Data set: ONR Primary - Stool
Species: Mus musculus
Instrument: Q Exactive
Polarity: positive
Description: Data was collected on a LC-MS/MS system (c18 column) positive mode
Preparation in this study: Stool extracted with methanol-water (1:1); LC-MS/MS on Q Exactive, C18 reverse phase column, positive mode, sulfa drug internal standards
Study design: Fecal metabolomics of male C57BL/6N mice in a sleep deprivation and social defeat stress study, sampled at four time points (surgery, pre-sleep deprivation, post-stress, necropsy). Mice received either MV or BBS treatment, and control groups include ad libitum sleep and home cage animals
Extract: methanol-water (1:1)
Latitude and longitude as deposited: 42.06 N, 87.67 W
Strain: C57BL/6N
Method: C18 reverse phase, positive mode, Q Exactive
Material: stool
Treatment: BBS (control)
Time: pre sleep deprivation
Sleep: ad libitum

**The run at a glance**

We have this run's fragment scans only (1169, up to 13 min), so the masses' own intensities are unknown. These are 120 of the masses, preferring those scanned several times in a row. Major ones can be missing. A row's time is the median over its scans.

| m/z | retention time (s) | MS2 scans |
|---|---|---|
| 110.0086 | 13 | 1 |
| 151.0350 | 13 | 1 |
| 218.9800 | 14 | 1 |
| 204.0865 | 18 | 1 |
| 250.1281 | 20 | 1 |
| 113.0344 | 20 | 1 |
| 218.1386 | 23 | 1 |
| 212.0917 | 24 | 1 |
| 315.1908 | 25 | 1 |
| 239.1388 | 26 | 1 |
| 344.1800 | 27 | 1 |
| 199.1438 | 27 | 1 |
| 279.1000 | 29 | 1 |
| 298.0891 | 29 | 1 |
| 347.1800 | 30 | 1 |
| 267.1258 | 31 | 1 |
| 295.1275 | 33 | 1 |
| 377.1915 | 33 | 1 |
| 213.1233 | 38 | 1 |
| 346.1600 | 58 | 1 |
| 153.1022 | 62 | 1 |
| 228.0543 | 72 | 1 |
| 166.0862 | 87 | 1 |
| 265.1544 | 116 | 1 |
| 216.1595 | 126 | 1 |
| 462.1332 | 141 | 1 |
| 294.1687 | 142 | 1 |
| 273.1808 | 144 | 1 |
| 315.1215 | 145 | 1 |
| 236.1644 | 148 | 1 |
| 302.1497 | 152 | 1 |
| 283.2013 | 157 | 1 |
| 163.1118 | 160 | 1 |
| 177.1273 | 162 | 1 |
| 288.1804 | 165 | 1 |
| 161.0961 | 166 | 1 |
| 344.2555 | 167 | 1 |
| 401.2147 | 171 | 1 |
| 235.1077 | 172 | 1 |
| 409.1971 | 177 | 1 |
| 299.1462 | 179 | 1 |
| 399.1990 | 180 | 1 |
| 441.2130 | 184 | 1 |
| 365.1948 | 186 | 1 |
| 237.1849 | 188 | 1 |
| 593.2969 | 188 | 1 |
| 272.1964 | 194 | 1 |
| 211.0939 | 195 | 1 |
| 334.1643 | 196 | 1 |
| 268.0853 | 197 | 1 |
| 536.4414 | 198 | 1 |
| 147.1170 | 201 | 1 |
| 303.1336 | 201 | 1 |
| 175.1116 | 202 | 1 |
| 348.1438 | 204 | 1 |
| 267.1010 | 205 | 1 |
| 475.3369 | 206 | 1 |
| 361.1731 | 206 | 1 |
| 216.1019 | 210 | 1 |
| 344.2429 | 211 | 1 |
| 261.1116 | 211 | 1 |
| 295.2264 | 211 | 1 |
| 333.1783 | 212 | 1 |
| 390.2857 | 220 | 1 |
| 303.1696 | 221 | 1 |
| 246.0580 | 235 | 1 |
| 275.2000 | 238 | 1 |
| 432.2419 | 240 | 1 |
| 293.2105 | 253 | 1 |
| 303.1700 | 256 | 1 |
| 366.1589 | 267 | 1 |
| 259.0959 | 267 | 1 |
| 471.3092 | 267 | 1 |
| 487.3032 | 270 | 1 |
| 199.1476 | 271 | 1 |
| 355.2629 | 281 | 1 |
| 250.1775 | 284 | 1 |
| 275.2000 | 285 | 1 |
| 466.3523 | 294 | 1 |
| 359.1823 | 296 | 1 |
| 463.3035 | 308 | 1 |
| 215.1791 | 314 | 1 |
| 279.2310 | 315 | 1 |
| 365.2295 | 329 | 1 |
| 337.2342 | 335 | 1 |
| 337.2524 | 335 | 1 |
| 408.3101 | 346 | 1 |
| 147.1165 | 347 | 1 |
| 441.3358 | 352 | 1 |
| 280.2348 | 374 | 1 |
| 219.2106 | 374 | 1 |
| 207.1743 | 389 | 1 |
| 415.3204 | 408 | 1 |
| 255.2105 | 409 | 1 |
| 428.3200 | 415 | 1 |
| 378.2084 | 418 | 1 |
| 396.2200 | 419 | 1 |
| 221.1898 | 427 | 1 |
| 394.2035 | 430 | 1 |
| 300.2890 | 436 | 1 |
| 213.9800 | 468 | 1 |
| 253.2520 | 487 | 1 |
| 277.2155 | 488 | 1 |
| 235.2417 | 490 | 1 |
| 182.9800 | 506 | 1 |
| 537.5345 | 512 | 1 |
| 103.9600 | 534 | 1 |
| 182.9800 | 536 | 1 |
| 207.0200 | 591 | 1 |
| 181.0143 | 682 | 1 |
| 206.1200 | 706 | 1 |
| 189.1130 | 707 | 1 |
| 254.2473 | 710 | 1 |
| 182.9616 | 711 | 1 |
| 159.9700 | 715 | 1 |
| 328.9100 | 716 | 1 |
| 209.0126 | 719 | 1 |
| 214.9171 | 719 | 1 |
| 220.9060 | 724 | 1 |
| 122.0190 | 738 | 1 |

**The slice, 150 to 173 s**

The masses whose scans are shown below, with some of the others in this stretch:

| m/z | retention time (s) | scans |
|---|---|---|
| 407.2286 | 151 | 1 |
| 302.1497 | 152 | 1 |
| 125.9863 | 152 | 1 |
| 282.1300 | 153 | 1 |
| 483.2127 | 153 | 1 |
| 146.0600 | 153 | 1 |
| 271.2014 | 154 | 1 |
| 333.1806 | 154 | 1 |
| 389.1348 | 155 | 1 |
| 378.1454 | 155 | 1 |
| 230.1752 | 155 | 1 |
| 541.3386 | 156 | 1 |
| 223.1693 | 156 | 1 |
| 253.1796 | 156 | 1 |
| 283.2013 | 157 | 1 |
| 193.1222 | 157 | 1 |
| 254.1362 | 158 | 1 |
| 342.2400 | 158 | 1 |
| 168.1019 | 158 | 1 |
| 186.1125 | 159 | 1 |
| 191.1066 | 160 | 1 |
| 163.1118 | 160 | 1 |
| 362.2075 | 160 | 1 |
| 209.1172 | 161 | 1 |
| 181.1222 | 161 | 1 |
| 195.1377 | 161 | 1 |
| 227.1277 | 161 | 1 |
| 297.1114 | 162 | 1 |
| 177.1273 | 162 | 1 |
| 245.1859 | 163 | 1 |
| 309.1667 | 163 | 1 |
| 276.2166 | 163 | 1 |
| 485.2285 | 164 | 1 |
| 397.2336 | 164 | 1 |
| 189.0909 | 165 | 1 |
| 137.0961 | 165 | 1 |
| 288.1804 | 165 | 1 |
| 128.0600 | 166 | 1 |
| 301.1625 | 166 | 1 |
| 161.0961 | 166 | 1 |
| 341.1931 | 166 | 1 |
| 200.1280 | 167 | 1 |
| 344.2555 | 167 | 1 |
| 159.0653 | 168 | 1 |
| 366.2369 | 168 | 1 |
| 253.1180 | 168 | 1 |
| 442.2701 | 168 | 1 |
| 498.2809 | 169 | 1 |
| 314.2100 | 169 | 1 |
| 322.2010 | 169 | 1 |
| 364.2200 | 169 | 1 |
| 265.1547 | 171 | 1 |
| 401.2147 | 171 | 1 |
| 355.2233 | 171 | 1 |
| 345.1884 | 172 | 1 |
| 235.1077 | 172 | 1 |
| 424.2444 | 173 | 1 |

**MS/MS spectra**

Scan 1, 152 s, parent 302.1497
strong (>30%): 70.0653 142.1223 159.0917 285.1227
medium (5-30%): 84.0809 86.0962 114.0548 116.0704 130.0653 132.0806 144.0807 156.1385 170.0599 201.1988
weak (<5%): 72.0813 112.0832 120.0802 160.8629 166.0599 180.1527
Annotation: [M+H]+ of C16H19N3O3; probably trp-pro, NC(Cc1c[nH]c2ccccc12)C(=O)N1CCCC1C(=O)O or a near isomer. Confidence 0.80.
Peak assignments: 70.0653 C4H8N+; 72.0813 C4H10N+; 84.0809 C5H10N+; 86.0962 C5H12N+; 114.0548 C5H8NO2+; 116.0704 C5H10NO2+; 130.0653 C9H8N+; 132.0806 C9H10N+; 142.1223 C8H16NO+; 144.0807 C10H10N+; 159.0917 C10H11N2+; 170.0599 C11H8NO+; 285.1227 C16H17N2O3+ (loss of NH3)

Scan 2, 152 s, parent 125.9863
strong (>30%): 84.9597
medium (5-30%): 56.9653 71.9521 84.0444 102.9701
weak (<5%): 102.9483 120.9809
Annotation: Reads as calcium adduct ion (CaC3H4NO2+). Confidence 0.65.

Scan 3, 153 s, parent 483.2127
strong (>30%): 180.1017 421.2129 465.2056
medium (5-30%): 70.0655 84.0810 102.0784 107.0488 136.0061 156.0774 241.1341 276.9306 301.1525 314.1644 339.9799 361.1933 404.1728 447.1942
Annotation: Ion C26H31N2O7+, likely [M+H]+ of C26H30N2O7; structure open. Confidence 0.87.
Peak assignments: 70.0655 C4H8N+; 84.0810 C5H10N+; 107.0488 C7H7O+; 180.1017 C10H14NO2+; 241.1341 C15H17N2O+; 404.1728 C24H24N2O4+•; 421.2129 C25H29N2O4+ (loss of CH2O3)

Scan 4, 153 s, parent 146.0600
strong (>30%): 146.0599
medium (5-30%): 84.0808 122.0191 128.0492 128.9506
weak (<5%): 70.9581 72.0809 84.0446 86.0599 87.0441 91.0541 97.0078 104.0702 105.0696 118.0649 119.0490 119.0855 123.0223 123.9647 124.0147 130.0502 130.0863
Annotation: The ion is C9H8NO+.

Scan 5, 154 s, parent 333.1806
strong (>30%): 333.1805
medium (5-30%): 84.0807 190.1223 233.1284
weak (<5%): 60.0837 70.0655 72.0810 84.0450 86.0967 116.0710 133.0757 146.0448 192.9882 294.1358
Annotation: Ion C18H25N2O4+, likely [M+H]+ of C18H24N2O4; structure open. Confidence 0.80.
Peak assignments: 70.0655 C4H8N+; 72.0810 C4H10N+; 84.0450 C4H6NO+; 84.0807 C5H10N+; 86.0967 C5H12N+; 116.0710 C5H10NO2+; 133.0757 C8H9N2+; 146.0448 C5H8NO4+; 190.1223 C12H16NO+; 233.1284 C13H17N2O2+; 333.1805 C18H25N2O4+ precursor

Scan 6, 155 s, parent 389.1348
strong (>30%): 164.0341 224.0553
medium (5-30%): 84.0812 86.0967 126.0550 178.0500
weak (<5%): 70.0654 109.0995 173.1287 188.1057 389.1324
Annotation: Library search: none. Tentative formulas, best first: C19H21N2O7+, score 0.28. Small ions: 126.0550 C6H8NO2+, 86.0967 C5H12N+, 84.0812 C5H10N+.

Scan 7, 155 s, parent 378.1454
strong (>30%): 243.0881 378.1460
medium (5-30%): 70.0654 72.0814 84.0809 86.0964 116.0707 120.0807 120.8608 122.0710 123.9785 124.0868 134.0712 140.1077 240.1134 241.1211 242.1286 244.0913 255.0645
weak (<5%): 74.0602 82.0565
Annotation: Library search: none. Formula: undetermined. Small ions: 134.0712 C7H8N3+, 124.0868 C6H10N3+, 122.0710 C6H8N3+, 120.0807 C8H10N+, 116.0707 C5H10NO2+, 86.0964 C5H12N+, 84.0809 C5H10N+, 74.0602 C3H8NO+, 72.0814 C4H10N+, 70.0654 C4H8N+. Often a marker: 120.0807 (phenylalanine immonium), 86.0964 (leucine or isoleucine immonium), 84.0809 (lysine or pipecolate immonium); isomers are possible.

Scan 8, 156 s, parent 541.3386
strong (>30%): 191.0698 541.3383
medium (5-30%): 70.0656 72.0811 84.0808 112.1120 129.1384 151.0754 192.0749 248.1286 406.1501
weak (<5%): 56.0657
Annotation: Ion C30H45N4O5+, likely [M+H]+ of C30H44N4O5; structure open. A better scan would help confirm this. Confidence 0.81.
Peak assignments: 70.0656 C4H8N+; 72.0811 C4H10N+; 84.0808 C5H10N+; 112.1120 C7H14N+; 129.1384 C7H17N2+; 151.0754 C9H11O2+; 191.0698 C11H11O3+; 248.1286 C14H18NO3+; 541.3383 C30H45N4O5+ precursor

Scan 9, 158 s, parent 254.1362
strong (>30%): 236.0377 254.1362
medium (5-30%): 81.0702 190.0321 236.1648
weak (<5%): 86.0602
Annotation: The ion is C11H21NNaO4+. Another ion of the same compound would help confirm this.

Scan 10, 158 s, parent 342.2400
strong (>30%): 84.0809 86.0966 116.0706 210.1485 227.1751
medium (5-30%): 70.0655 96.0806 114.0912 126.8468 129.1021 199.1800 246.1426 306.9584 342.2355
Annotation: Ion C17H32N3O4+, likely [M+H]+ of C17H31N3O4; structure open. Confidence 0.70.
Peak assignments: 70.0655 C4H8N+; 84.0809 C5H10N+; 86.0966 C5H12N+; 96.0806 C6H10N+; 114.0912 C6H12NO+; 116.0706 C5H10NO2+; 129.1021 C6H13N2O+; 199.1800 C11H23N2O+; 210.1485 C12H20NO2+; 227.1751 C12H23N2O2+; 342.2355 C17H32N3O4+ precursor

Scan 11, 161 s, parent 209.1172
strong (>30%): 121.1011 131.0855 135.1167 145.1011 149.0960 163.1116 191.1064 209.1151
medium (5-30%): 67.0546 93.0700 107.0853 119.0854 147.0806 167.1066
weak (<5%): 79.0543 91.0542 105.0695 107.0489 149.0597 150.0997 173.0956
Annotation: Tentatively 12-hydroxyjasmonic acid, O=C(O)CC1CCC(=O)C1CC=CCCO or a related isomer (C12H18O4, [M+H-H2O]+). Confidence 0.63.
Peak assignments: 67.0546 C5H7+; 79.0543 C6H7+; 93.0700 C7H9+; 107.0853 C8H11+; 119.0854 C9H11+ (loss of C3H6O3); 121.1011 C9H13+ (loss of C3H4O3); 131.0855 C10H11+ (loss of C2H6O3); 135.1167 C10H15+ (loss of C2H2O3); 145.1011 C11H13+ (loss of CH2O2 + H2O); 147.0806 C10H11O+ (loss of C2H6O2); 149.0960 C10H13O+ (loss of C2H4O2); 163.1116 C11H15O+ (loss of CH2O2); 167.1066 C10H15O2+ (loss of C2H2O); 173.0956 C12H13O+ (loss of 2 H2O); 191.1064 C12H15O2+ (loss of H2O); 209.1151 C12H17O3+ precursor
Chance of each structure for C12H18O4 [M+H-H2O]+: 12-hydroxyjasmonic acid, O=C(O)CC1CCC(=O)C1CC=CCCO 0.22; 4'-hydroxyjasmonic acid, CC(O)C=CCC1C(=O)CCC1CC(=O)O 0.06; something else 0.72

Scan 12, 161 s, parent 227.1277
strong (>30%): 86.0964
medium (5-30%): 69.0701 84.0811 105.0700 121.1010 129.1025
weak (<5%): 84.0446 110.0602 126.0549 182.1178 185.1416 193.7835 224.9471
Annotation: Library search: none. Formula: undetermined. Small ions: 121.1010 C9H13+, 105.0700 C8H9+, 86.0964 C5H12N+, 84.0811 C5H10N+, 69.0701 C5H9+. Often a marker: 86.0964 (leucine or isoleucine immonium); isomers are possible.

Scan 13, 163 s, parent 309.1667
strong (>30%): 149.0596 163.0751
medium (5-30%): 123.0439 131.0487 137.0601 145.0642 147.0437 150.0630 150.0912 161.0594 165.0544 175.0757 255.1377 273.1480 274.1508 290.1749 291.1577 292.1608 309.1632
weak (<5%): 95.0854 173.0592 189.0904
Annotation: Best ion formula, uncertain: C15H26NaO5+. Another ion of the same compound would help confirm this. Confidence 0.88.
Peak assignments: 123.0439 C7H7O2+; 131.0487 C9H7O+; 137.0601 C8H9O2+; 145.0642 C10H9O+; 147.0437 C9H7O2+; 149.0596 C9H9O2+; 161.0594 C10H9O2+; 163.0751 C10H11O2+; 165.0544 C9H9O3+; 291.1577 C15H24NaO4+ (loss of H2O)

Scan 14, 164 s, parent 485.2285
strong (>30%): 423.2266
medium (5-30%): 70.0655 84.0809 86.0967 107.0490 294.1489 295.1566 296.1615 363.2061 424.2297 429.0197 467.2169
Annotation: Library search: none. Tentative formulas, best first: C27H37N2O2S2+, score 0.54; C26H33N2O7+, score 0.28. Top candidate: [M+H]+ of C27H36N2O2S2. Assuming C27H37N2O2S2+: peaks explained: 467.2169 C27H35N2OS2+, 363.2061 C23H27N2O2+, 294.1489 C19H20NO2+, 107.0490 C7H7O+, 86.0967 C5H12N+, 84.0809 C5H10N+, 70.0655 C4H8N+.

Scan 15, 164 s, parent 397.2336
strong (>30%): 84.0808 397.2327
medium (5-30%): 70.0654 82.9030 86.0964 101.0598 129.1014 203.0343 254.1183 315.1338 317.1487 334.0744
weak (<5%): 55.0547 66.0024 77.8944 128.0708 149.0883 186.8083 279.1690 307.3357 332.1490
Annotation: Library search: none. Tentative formulas, best first: C20H33N2O6+, score 0.09. Small ions: 101.0598 C5H9O2+, 86.0964 C5H12N+, 84.0808 C5H10N+, 70.0654 C4H8N+. Often a marker: 84.0808 (lysine or pipecolate immonium); isomers are possible.

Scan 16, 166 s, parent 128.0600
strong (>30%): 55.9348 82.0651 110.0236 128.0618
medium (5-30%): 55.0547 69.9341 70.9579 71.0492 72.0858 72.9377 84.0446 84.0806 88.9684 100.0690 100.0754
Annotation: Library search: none. Formula: undetermined. Small ions: 84.0446 C4H6NO+, 82.0651 C5H8N+, 71.0492 C4H7O+, 55.0547 C4H7+.

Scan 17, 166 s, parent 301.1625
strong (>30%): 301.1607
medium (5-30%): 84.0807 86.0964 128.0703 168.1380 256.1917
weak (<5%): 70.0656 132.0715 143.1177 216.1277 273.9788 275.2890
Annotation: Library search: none. Formula: undetermined. Small ions: 143.1177 C7H15N2O+, 128.0703 C6H10NO2+, 86.0964 C5H12N+, 84.0807 C5H10N+, 70.0656 C4H8N+. Often a marker: 86.0964 (leucine or isoleucine immonium), 84.0807 (lysine or pipecolate immonium), 70.0656 (proline immonium); isomers are possible.

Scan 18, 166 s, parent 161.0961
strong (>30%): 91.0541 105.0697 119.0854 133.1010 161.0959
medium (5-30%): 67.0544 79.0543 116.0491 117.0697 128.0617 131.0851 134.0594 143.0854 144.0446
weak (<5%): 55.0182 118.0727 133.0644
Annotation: The ion is C11H13O+. Confidence 1.00.
Peak assignments: 55.0182 C3H3O+; 67.0544 C5H7+ (loss of C6H6O); 79.0543 C6H7+ (loss of C5H6O); 91.0541 C7H7+ (loss of C4H6O); 105.0697 C8H9+ (loss of C3H4O); 117.0697 C9H9+ (loss of C2H4O); 119.0854 C9H11+ (loss of C2H2O); 128.0617 C10H8+•; 131.0851 C10H11+ (loss of CH2O); 133.0644 C9H9O+ (loss of C2H4); 133.1010 C10H13+ (loss of CO); 143.0854 C11H11+ (loss of H2O); 161.0959 C11H13O+ precursor

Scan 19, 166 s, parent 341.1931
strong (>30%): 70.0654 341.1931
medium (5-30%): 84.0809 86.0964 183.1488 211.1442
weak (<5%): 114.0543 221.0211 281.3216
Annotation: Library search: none. Formula: undetermined. Small ions: 114.0543 C5H8NO2+, 86.0964 C5H12N+, 84.0809 C5H10N+, 70.0654 C4H8N+. Often a marker: 86.0964 (leucine or isoleucine immonium), 84.0809 (lysine or pipecolate immonium), 70.0654 (proline immonium); isomers are possible.

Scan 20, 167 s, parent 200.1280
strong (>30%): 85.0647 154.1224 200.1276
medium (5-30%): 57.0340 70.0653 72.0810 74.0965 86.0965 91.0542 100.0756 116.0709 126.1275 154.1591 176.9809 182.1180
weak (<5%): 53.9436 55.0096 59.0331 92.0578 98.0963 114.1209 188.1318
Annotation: The ion is C10H18NO3+. A better scan would help confirm this. Confidence 0.97.
Peak assignments: 57.0340 C3H5O+; 70.0653 C4H8N+; 72.0810 C4H10N+; 74.0965 C4H12N+; 85.0647 C5H9O+; 86.0965 C5H12N+; 91.0542 C7H7+; 98.0963 C6H12N+; 100.0756 C5H10NO+; 116.0709 C5H10NO2+ (loss of C5H8O); 126.1275 C8H16N+ (loss of C2H2O3); 154.1224 C9H16NO+ (loss of CH2O2); 182.1180 C10H16NO2+ (loss of H2O); 200.1276 C10H18NO3+ precursor

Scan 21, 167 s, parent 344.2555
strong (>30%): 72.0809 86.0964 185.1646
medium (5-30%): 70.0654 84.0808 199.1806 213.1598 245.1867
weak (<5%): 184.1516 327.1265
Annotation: Ion C17H34N3O4+, likely [M+H]+ of C17H33N3O4; structure open. Confidence 0.98.
Peak assignments: 70.0654 C4H8N+; 72.0809 C4H10N+; 84.0808 C5H10N+; 86.0964 C5H12N+; 185.1646 C10H21N2O+; 199.1806 C11H23N2O+; 213.1598 C11H21N2O2+; 245.1867 C12H25N2O3+ (loss of C5H9NO)
Chance of each structure for C17H33N3O4 [M+H]+: Val-Ile-Ile, CCC(C)C(NC(=O)C(NC(=O)C(N)C(C)C)C(C)CC)C(=O)O 0.06; Val-Ile-Leu, CCC(C)C(NC(=O)C(N)C(C)C)C(=O)NC(CC(C)C)C(=O)O 0.04; Val-Leu-Ile, CCC(C)C(NC(=O)C(CC(C)C)NC(=O)C(N)C(C)C)C(=O)O 0.03; something else 0.87

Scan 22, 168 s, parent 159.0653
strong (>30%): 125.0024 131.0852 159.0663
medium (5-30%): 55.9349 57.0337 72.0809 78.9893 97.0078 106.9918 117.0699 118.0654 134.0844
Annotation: Best ion formula, uncertain: C7H11O4+. A better scan would help confirm this.

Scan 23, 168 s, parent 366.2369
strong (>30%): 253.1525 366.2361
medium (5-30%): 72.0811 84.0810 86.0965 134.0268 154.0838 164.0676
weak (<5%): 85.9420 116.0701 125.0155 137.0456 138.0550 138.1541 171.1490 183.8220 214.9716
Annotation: Comes out with scan 21, and the two masses fit one molecule, C17H33N3O4, as [M+H]+ there and [M+Na]+ here. That would make the ion C17H33N3NaO4+.
Peak assignments: 72.0811 C4H10N+; 84.0810 C5H10N+; 86.0965 C5H12N+; 116.0701 C5H10NO2+; 138.0550 C7H8NO2+; 154.0838 C6H13NNaO2+; 164.0676 C7H11NNaO2+; 171.1490 C9H19N2O+; 253.1525 C11H22N2NaO3+; 366.2361 C17H33N3NaO4+ precursor

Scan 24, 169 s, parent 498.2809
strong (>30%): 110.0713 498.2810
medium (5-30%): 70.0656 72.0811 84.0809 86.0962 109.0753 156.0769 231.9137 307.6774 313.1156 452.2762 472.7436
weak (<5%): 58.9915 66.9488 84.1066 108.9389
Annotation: Best ion formula, uncertain: C24H40N3O8+. A better scan would help confirm this. Confidence 0.73.
Peak assignments: 70.0656 C4H8N+; 72.0811 C4H10N+; 84.0809 C5H10N+; 86.0962 C5H12N+; 109.0753 C6H9N2+; 110.0713 C5H8N3+; 156.0769 C6H10N3O2+; 313.1156 C14H19NO7+•; 452.2762 C23H38N3O6+ (loss of CH2O2); 498.2810 C24H40N3O8+ precursor

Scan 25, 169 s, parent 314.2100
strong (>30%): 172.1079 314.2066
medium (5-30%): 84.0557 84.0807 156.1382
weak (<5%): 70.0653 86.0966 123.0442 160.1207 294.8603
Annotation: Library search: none. Formula: undetermined. Small ions: 156.1382 C9H18NO+, 123.0442 C7H7O2+, 84.0807 C5H10N+, 84.0557 C3H6N3+, 70.0653 C4H8N+.

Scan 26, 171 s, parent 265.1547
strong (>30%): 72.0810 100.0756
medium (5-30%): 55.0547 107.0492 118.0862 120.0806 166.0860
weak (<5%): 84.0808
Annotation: Ion C14H21N2O3+, likely [M+H]+ of C14H20N2O3; structure open. Confidence 0.98.
Peak assignments: 55.0547 C4H7+; 72.0810 C4H10N+; 84.0808 C5H10N+; 100.0756 C5H10NO+; 107.0492 C7H7O+; 118.0862 C5H12NO2+; 120.0806 C8H10N+; 166.0860 C9H12NO2+ (loss of C5H9NO)
Chance of each structure for C14H20N2O3 [M+H]+: Valylphenylalanine, CC(C)C(N)C(=O)NC(Cc1ccccc1)C(=O)O 0.39; something else 0.61

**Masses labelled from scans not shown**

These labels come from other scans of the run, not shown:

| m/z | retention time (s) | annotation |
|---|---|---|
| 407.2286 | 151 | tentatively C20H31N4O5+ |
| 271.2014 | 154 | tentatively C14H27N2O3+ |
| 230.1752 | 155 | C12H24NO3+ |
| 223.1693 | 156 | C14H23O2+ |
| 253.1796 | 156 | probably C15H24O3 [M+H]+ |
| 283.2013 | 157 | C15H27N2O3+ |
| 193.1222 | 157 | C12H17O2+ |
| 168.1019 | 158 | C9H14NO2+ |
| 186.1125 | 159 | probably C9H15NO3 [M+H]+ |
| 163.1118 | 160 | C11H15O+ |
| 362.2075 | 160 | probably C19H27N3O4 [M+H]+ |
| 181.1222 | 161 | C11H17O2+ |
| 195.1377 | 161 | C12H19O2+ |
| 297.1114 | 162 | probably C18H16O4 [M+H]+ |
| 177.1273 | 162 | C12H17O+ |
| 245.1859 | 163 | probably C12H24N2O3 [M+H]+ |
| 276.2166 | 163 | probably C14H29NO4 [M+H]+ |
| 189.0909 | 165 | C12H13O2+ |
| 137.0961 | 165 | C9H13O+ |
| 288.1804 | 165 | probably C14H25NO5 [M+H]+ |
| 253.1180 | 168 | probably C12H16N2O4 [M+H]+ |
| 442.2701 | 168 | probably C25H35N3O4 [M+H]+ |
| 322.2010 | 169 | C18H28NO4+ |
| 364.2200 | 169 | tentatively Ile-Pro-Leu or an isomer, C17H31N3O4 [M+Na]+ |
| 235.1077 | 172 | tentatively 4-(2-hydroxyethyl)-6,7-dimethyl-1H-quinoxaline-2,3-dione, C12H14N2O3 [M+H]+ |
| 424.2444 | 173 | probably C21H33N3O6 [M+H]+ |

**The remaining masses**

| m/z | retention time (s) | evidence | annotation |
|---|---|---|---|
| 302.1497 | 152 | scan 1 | likely trp-pro or an isomer, C16H19N3O3 [M+H]+ |
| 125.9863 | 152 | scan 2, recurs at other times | probably a calcium adduct ion (perhaps background, or a peak's tail) |
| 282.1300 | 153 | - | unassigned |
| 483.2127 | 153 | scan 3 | probably C26H30N2O7 [M+H]+ |
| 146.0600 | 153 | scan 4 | probably C9H8NO+ |
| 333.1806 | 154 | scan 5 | probably C18H24N2O4 [M+H]+ |
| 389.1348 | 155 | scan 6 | unassigned |
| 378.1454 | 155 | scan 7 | unassigned |
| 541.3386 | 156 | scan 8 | probably C30H44N4O5 [M+H]+ |
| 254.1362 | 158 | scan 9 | probably C11H21NNaO4+ |
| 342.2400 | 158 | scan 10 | probably C17H31N3O4 [M+H]+ |
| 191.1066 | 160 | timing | probably [M+H-2H2O]+ of the molecule that gives 209.1172 (tentatively 12-hydroxyjasmonic acid or an isomer) |
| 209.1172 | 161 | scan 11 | tentatively 12-hydroxyjasmonic acid or an isomer, C12H18O4 [M+H-H2O]+ |
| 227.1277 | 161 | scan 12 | unassigned |
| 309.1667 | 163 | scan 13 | tentatively C15H26NaO5+ |
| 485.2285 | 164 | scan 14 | unassigned |
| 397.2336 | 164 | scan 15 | unassigned |
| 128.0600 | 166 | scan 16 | unassigned |
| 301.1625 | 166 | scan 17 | unassigned |
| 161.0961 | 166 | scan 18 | C11H13O+ |
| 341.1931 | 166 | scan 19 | unassigned |
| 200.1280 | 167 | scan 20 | probably C10H18NO3+ |
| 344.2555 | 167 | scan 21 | probably C17H33N3O4 [M+H]+ |
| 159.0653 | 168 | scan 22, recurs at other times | tentatively C7H11O4+ (perhaps background, or a peak's tail) |
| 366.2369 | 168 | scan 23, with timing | probably [M+Na]+ of the molecule that gives 344.2555 (C17H33N3O4) |
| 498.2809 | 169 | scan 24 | tentatively C24H40N3O8+ |
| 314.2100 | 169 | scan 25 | unassigned |
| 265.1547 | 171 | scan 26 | probably C14H20N2O3 [M+H]+ |
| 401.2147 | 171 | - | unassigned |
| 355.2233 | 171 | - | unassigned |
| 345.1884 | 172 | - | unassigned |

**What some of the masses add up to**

- At 161 s, 2 masses probably come from one molecule, tentatively 12-hydroxyjasmonic acid or an isomer (C12H18O4): 209.1172 [M+H-H2O]+ and 191.1066 [M+H-2H2O]+.
- At 167 s, 2 masses probably come from one molecule, C17H33N3O4: 344.2555 [M+H]+ and 366.2369 [M+Na]+.